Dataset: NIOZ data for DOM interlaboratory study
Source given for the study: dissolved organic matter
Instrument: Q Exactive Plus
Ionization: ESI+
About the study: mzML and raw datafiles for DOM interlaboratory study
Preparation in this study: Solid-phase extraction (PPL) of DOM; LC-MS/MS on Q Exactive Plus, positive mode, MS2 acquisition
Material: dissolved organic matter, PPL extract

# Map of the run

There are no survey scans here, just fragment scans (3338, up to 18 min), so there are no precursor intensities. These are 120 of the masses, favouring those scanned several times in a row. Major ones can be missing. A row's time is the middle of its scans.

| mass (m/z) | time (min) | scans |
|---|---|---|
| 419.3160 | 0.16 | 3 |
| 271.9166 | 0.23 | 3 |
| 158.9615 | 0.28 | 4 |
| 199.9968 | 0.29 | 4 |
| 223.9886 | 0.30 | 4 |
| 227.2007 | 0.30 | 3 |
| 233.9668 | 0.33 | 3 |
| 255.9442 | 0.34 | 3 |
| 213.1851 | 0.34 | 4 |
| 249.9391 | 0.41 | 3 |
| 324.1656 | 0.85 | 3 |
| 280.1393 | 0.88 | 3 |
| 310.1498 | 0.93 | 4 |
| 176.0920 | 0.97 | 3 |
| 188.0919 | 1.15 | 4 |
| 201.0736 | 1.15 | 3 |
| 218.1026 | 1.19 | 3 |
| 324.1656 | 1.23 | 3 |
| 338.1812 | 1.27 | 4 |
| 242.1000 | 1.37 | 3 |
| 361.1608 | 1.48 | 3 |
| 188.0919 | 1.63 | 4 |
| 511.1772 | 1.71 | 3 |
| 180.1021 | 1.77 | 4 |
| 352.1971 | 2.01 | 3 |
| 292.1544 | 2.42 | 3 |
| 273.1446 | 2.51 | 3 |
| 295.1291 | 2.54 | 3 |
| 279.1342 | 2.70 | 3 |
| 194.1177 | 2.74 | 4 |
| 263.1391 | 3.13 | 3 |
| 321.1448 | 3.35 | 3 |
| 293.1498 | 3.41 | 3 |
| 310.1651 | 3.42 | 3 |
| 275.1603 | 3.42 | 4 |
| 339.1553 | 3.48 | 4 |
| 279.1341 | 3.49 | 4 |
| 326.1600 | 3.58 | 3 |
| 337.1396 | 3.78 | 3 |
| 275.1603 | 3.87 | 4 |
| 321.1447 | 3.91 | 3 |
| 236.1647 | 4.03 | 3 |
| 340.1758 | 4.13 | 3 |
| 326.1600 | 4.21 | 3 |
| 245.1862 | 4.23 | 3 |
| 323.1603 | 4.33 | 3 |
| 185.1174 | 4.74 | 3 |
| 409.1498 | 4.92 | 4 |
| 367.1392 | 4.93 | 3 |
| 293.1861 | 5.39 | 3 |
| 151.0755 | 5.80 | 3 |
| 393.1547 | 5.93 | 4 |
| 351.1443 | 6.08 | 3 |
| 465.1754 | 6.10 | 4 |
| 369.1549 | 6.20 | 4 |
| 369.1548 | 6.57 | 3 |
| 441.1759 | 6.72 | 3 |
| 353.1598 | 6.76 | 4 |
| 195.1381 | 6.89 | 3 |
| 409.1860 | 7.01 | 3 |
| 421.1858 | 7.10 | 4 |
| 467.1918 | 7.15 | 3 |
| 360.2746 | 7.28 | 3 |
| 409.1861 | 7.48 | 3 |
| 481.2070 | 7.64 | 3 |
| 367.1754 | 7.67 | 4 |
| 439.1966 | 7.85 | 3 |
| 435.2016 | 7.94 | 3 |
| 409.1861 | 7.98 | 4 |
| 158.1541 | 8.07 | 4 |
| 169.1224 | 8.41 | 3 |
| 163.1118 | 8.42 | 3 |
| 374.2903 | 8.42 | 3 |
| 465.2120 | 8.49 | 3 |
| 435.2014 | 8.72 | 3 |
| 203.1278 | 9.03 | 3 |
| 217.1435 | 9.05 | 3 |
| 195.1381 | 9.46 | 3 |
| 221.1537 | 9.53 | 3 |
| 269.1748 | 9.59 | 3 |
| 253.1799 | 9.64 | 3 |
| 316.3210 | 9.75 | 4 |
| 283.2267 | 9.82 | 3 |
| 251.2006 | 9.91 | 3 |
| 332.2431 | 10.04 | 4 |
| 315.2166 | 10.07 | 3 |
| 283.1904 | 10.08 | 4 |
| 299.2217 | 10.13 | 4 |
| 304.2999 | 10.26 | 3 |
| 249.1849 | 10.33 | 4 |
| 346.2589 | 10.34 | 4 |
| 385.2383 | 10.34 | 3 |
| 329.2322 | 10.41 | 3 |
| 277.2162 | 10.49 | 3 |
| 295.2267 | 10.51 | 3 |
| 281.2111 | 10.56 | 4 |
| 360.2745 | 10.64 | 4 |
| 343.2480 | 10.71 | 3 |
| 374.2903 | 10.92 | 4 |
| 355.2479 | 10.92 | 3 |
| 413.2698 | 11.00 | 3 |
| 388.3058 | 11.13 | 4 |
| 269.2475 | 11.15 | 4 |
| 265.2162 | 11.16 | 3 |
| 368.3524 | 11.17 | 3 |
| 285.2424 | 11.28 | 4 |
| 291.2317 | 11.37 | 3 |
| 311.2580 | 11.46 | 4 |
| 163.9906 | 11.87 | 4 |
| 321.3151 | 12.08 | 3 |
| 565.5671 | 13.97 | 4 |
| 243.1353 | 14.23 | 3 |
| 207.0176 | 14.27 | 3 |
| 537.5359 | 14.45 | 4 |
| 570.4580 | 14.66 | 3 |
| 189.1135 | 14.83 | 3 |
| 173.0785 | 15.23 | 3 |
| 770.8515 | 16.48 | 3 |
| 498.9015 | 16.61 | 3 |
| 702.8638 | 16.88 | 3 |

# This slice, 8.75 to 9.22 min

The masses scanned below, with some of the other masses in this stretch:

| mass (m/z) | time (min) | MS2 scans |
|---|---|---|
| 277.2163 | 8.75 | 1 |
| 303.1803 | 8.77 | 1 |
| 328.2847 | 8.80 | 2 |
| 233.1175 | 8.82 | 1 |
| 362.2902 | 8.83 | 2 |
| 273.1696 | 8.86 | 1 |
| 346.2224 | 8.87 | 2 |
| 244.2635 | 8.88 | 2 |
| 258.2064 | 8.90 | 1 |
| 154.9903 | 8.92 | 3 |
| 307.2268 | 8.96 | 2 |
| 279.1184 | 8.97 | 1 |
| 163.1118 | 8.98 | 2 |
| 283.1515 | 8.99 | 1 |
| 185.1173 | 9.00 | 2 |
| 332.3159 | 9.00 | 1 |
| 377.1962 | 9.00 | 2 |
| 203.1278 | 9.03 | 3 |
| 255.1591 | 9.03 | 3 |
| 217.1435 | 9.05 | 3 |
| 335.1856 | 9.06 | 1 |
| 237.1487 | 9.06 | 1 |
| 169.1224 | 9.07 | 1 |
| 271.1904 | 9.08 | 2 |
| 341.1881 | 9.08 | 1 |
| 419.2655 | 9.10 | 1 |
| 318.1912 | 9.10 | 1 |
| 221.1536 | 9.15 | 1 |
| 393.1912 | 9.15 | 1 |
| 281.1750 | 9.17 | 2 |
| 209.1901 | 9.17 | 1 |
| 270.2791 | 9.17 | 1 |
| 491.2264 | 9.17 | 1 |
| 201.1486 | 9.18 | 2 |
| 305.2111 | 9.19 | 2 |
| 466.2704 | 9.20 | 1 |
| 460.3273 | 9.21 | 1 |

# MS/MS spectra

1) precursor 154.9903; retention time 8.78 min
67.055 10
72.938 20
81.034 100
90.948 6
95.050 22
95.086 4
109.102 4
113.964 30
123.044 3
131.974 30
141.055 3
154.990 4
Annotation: Likely iron adduct ion: FeC4H7N2O+.

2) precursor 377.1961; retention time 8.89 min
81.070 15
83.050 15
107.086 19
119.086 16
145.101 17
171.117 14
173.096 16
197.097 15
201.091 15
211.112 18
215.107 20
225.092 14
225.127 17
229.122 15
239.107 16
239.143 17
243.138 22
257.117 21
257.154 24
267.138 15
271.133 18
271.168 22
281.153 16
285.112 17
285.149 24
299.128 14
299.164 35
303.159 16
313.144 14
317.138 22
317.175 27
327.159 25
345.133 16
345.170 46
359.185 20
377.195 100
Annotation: C21H29O6+; most likely C21H28O6 as [M+H]+. No structure assigned.
Assigned peaks: 81.070: C6H9+; 83.050: C5H7O+; 107.086: C8H11+; 119.086: C9H11+; 145.101: C11H13+; 171.117: C13H15+; 173.096: C12H13O+; 197.097: C14H13O+; 201.091: C13H13O2+; 211.112: C15H15O+; 215.107: C14H15O2+; 229.122: C15H17O2+; 239.143: C17H19O+; 243.138: C16H19O2+; 257.117: C16H17O3+; 257.154: C17H21O2+; 271.133: C17H19O3+; 285.149: C18H21O3+; 299.128: C18H19O4+; 313.144: C19H21O4+; 317.138: C18H21O5+; 317.175: C19H25O4+; 377.195: precursor

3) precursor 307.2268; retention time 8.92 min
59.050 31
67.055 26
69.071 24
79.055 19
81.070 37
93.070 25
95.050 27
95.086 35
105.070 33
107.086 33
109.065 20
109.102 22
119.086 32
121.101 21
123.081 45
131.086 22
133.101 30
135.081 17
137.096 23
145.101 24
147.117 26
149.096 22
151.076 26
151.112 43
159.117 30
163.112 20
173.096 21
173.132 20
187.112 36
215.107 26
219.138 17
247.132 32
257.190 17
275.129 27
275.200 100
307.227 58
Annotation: Ion formula C19H31O3+; adduct and structure open.
Assigned peaks: 59.050: C3H7O+; 67.055: C5H7+; 69.071: C5H9+; 79.055: C6H7+; 81.070: C6H9+; 93.070: C7H9+; 95.050: C6H7O+; 95.086: C7H11+; 105.070: C8H9+; 107.086: C8H11+; 109.065: C7H9O+; 109.102: C8H13+; 119.086: C9H11+; 121.101: C9H13+; 123.081: C8H11O+; 131.086: C10H11+; 133.101: C10H13+; 135.081: C9H11O+; 137.096: C9H13O+; 145.101: C11H13+; 147.117: C11H15+; 149.096: C10H13O+; 151.076: C9H11O2+; 151.112: C10H15O+; 159.117: C12H15+; 163.112: C11H15O+; 173.132: C13H17+; 257.190: C18H25O+; 307.227: precursor

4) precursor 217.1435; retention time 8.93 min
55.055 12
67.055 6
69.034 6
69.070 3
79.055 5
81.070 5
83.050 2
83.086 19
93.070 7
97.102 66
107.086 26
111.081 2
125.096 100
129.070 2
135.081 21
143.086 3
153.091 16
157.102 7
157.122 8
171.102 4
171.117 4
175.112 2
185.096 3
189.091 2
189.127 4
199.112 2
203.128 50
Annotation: [M+H]+ of C11H20O4, probably Dimethyl azelate, COC(=O)CCCCCCCC(=O)OC. Likely class: Fatty Acyls.
Assigned peaks: 55.055: C4H7+; 67.055: C5H7+; 69.034: C4H5O+; 79.055: C6H7+; 81.070: C6H9+; 83.086: C6H11+; 93.070: C7H9+; 97.102: C7H13+; 107.086: C8H11+; 125.096: C8H13O+; 135.081: C9H11O+; 153.091: C9H13O2+; 157.122: C9H17O2+ (*CCCCCCCC(=O)OC); 203.128: C10H19O4+
Ranked candidates for C11H20O4 [M+H]+: 70% Dimethyl azelate, COC(=O)CCCCCCCC(=O)OC; 4% 10-Methoxy-10-oxodecanoic acid, COC(=O)CCCCCCCCC(=O)O; 26% something else

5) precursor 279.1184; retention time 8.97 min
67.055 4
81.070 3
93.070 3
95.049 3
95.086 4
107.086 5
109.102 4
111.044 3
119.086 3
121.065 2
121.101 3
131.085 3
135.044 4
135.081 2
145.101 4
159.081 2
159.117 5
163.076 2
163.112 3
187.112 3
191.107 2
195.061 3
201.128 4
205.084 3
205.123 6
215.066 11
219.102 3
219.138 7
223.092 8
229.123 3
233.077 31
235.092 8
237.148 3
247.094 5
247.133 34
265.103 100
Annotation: Mass differences fit C2H6O to 233.077. Small ions: 107.086 C8H11+.

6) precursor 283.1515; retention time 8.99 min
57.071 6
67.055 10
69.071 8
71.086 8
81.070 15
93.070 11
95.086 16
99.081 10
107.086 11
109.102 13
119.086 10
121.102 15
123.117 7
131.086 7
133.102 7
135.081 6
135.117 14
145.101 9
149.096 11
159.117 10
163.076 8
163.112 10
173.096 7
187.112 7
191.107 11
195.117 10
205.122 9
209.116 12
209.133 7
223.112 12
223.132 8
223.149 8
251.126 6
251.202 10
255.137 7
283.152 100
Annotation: Best ion formula, uncertain: C13H24NaO5+. This ion alone may not settle the call.
Assigned peaks: 57.071: C4H9+; 67.055: C5H7+; 69.071: C5H9+; 71.086: C5H11+; 81.070: C6H9+; 93.070: C7H9+; 95.086: C7H11+; 99.081: C6H11O+; 107.086: C8H11+; 109.102: C8H13+; 119.086: C9H11+; 121.102: C9H13+; 123.117: C9H15+; 131.086: C10H11+; 133.102: C10H13+; 135.081: C9H11O+; 135.117: C10H15+; 145.101: C11H13+; 149.096: C10H13O+; 159.117: C12H15+; 163.076: C10H11O2+; 163.112: C11H15O+; 173.096: C12H13O+; 187.112: C13H15O+; 191.107: C12H15O2+; 205.122: C13H17O2+; 209.116: C10H18NaO3+; 251.126: C12H20NaO4+; 283.152: precursor

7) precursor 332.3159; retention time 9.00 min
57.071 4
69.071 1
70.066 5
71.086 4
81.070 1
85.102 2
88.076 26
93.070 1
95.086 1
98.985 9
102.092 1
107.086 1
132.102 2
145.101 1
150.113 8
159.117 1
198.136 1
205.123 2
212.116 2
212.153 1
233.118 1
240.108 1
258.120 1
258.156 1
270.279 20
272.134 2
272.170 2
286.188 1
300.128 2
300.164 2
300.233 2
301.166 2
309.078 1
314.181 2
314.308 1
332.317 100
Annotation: C19H42NO3+; most likely C19H41NO3 as [M+H]+. No structure assigned.
Assigned peaks: 57.071: C4H9+; 69.071: C5H9+; 70.066: C4H8N+; 71.086: C5H11+; 81.070: C6H9+; 85.102: C6H13+; 88.076: C4H10NO+; 93.070: C7H9+; 102.092: C5H12NO+; 132.102: C6H14NO2+; 150.113: C6H16NO3+; 270.279: C17H36NO+; 332.317: precursor
Ranked candidates: 16% CCCCCCCCCCCCCN(CCO)CCOCCO as [M+H]+ (in silico); 5% tris(2-hydroxyethyl)-tridecylazanium, CCCCCCCCCCCCC[N+](CCO)(CCO)CCO as [M]+; 79% something else

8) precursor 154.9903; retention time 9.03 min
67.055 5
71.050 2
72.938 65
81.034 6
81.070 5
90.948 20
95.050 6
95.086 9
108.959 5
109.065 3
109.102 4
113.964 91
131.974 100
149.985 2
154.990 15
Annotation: Likely inorganic or metal-containing ion.

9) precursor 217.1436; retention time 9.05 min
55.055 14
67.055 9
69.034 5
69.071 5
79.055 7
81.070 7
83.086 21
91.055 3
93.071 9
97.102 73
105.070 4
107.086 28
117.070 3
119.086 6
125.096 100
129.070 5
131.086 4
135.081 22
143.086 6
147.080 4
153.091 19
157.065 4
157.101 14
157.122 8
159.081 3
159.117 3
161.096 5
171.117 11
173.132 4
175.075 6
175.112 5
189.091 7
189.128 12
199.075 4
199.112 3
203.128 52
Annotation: [M+H]+ of C11H20O4; best candidate, uncertain: Dimethyl azelate, COC(=O)CCCCCCCC(=O)OC. Likely class: Fatty Acyls.
Assigned peaks: 55.055: C4H7+; 67.055: C5H7+; 69.034: C4H5O+; 69.071: C5H9+; 79.055: C6H7+; 81.070: C6H9+; 83.086: C6H11+; 93.071: C7H9+; 97.102: C7H13+; 107.086: C8H11+; 119.086: C9H11+; 125.096: C8H13O+; 129.070: C10H9+; 131.086: C10H11+; 135.081: C9H11O+; 153.091: C9H13O2+; 157.122: C9H17O2+; 203.128: C10H19O4+
Ranked candidates for C11H20O4 [M+H]+: 69% Dimethyl azelate, COC(=O)CCCCCCCC(=O)OC; 4% 10-Methoxy-10-oxodecanoic acid, COC(=O)CCCCCCCCC(=O)O; 27% something else

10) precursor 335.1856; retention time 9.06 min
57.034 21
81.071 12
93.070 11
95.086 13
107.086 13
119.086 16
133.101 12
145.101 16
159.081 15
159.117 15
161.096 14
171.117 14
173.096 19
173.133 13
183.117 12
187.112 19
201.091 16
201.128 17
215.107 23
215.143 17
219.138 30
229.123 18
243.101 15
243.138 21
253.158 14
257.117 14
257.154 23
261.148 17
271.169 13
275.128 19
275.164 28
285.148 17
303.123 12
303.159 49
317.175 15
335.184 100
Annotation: Mass differences fit CH4O to 303.159, C2H4O2 to 275.164, C6H10O5 to 173.133. Small ions: 173.133 C13H17+, 173.096 C12H13O+, 161.096 C11H13O+, 159.117 C12H15+, 145.101 C11H13+, 133.101 C10H13+, 119.086 C9H11+, 107.086 C8H11+, 95.086 C7H11+, 93.070 C7H9+, 81.071 C6H9+.

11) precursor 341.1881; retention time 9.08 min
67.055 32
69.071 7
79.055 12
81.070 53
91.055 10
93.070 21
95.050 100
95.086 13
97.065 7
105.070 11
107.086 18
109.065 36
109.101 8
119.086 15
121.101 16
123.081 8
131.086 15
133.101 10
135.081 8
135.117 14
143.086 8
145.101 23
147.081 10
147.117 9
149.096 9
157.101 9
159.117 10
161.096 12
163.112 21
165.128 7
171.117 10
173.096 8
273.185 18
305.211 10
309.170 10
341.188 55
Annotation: Tentative formulas, best first: C18H30O4P+, score 0.57; C19H30ClO3+, score 0.11. If C18H30O4P+: peaks explained: 173.096 C12H13O+, 171.117 C13H15+, 165.128 C11H17O+, 163.112 C11H15O+, 161.096 C11H13O+, 159.117 C12H15+, 157.101 C12H13+, 149.096 C10H13O+, 147.117 C11H15+, 147.081 C10H11O+, 145.101 C11H13+, 143.086 C11H11+, 135.117 C10H15+, 135.081 C9H11O+, 133.101 C10H13+, 131.086 C10H11+, 123.081 C8H11O+, 121.101 C9H13+, 119.086 C9H11+, 109.101 C8H13+, 109.065 C7H9O+, 107.086 C8H11+, 105.070 C8H9+, 97.065 C6H9O+, 95.086 C7H11+, 95.050 C6H7O+, 93.070 C7H9+, 91.055 C7H7+, 81.070 C6H9+, 79.055 C6H7+, 69.071 C5H9+, 67.055 C5H7+.

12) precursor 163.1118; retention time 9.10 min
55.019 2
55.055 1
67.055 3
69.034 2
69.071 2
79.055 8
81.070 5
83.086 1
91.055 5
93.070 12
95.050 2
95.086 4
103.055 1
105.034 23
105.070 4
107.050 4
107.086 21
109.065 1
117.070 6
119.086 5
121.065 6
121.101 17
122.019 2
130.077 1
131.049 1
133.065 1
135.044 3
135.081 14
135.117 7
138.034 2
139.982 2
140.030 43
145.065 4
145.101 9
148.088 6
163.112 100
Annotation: Ion formula C11H15O+; adduct and structure open.
Assigned peaks: 67.055: C5H7+; 69.071: C5H9+; 79.055: C6H7+; 81.070: C6H9+; 91.055: C7H7+; 93.070: C7H9+; 95.050: C6H7O+; 95.086: C7H11+; 105.034: C7H5O+; 105.070: C8H9+; 107.050: C7H7O+; 107.086: C8H11+; 117.070: C9H9+; 119.086: C9H11+; 121.065: C8H9O+; 121.101: C9H13+; 135.081: C9H11O+; 135.117: C10H15+; 145.101: C11H13+; 148.088: C10H12O+•; 163.112: precursor

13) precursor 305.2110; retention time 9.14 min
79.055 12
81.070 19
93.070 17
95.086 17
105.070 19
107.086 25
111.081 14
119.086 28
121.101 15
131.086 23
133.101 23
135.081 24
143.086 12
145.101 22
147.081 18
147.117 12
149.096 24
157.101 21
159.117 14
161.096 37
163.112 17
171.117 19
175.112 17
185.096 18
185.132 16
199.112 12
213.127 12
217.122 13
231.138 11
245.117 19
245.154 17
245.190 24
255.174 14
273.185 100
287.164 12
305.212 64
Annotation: Ion formula C19H29O3+; adduct and structure open.
Assigned peaks: 79.055: C6H7+; 81.070: C6H9+; 93.070: C7H9+; 95.086: C7H11+; 105.070: C8H9+; 107.086: C8H11+; 111.081: C7H11O+; 119.086: C9H11+; 121.101: C9H13+; 131.086: C10H11+; 133.101: C10H13+; 135.081: C9H11O+; 143.086: C11H11+; 145.101: C11H13+; 147.081: C10H11O+; 147.117: C11H15+; 149.096: C10H13O+; 157.101: C12H13+; 159.117: C12H15+; 161.096: C11H13O+; 163.112: C11H15O+; 171.117: C13H15+; 175.112: C12H15O+; 185.132: C14H17+; 217.122: C14H17O2+; 231.138: C15H19O2+; 245.154: C16H21O2+; 245.190: C17H25O+; 305.212: precursor
Ranked candidates for C19H28O3 [M+H]+: 12% CCC=CC=C1C(=O)C=CC1CCCCCCCC(=O)OC; 88% something else

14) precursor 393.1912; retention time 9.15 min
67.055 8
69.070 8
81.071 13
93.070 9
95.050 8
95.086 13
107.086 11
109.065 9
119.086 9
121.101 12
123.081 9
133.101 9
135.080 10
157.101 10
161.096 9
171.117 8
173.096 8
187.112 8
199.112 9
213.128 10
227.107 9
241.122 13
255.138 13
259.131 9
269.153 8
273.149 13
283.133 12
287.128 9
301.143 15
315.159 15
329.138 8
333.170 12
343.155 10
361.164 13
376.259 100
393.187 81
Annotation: Small ions: 171.117 C13H15+, 157.101 C12H13+, 135.080 C9H11O+, 123.081 C8H11O+, 121.101 C9H13+, 119.086 C9H11+, 109.065 C7H9O+, 107.086 C8H11+, 95.086 C7H11+, 95.050 C6H7O+, 93.070 C7H9+, 81.071 C6H9+, 69.070 C5H9+.

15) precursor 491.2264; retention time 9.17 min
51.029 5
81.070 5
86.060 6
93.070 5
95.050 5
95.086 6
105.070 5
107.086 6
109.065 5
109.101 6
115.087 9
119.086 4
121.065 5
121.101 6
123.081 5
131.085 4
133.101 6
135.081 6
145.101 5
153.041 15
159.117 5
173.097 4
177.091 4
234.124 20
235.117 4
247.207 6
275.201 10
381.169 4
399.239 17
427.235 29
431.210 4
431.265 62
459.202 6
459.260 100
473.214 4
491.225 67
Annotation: Small ions: 159.117 C12H15+, 135.081 C9H11O+, 133.101 C10H13+, 123.081 C8H11O+, 121.101 C9H13+, 115.087 C5H11N2O+, 109.101 C8H13+, 109.065 C7H9O+, 107.086 C8H11+, 95.086 C7H11+, 86.060 C4H8NO+.

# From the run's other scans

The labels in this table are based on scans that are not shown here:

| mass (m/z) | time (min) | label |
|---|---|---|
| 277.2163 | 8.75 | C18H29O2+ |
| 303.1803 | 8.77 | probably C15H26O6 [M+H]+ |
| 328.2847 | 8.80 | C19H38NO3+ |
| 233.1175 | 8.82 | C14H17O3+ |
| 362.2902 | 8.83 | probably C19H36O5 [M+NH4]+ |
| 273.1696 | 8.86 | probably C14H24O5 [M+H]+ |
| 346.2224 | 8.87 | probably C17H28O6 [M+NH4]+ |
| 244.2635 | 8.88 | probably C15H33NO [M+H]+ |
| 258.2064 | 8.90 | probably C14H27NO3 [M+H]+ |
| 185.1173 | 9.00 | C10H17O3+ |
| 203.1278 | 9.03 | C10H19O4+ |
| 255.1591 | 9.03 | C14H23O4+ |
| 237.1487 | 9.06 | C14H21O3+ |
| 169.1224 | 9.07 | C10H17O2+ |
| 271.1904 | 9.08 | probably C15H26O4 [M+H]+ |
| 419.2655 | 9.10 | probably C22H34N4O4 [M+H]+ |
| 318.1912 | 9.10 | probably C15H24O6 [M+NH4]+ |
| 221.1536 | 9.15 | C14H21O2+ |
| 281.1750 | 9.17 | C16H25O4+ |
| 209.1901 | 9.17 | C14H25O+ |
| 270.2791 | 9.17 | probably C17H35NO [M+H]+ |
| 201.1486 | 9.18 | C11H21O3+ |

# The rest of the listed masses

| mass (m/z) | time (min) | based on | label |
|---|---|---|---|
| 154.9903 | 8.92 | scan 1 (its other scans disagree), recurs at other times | probably an iron adduct ion (perhaps background, or a peak's tail) |
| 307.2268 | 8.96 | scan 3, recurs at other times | C19H31O3+ (perhaps background, or a peak's tail) |
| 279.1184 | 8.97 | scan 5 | unknown |
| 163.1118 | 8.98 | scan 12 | C11H15O+ |
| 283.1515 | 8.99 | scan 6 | tentatively C13H24NaO5+ |
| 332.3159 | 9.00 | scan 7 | probably C19H41NO3 [M+H]+ |
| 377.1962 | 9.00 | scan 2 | probably C21H28O6 [M+H]+ |
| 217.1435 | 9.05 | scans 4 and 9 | likely Dimethyl azelate, C11H20O4 [M+H]+ |
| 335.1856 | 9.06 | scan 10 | unknown |
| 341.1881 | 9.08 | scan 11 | unknown |
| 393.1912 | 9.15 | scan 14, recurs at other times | unknown (perhaps background, or a peak's tail) |
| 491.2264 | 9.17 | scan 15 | unknown |
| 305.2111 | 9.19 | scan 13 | C19H29O3+ |
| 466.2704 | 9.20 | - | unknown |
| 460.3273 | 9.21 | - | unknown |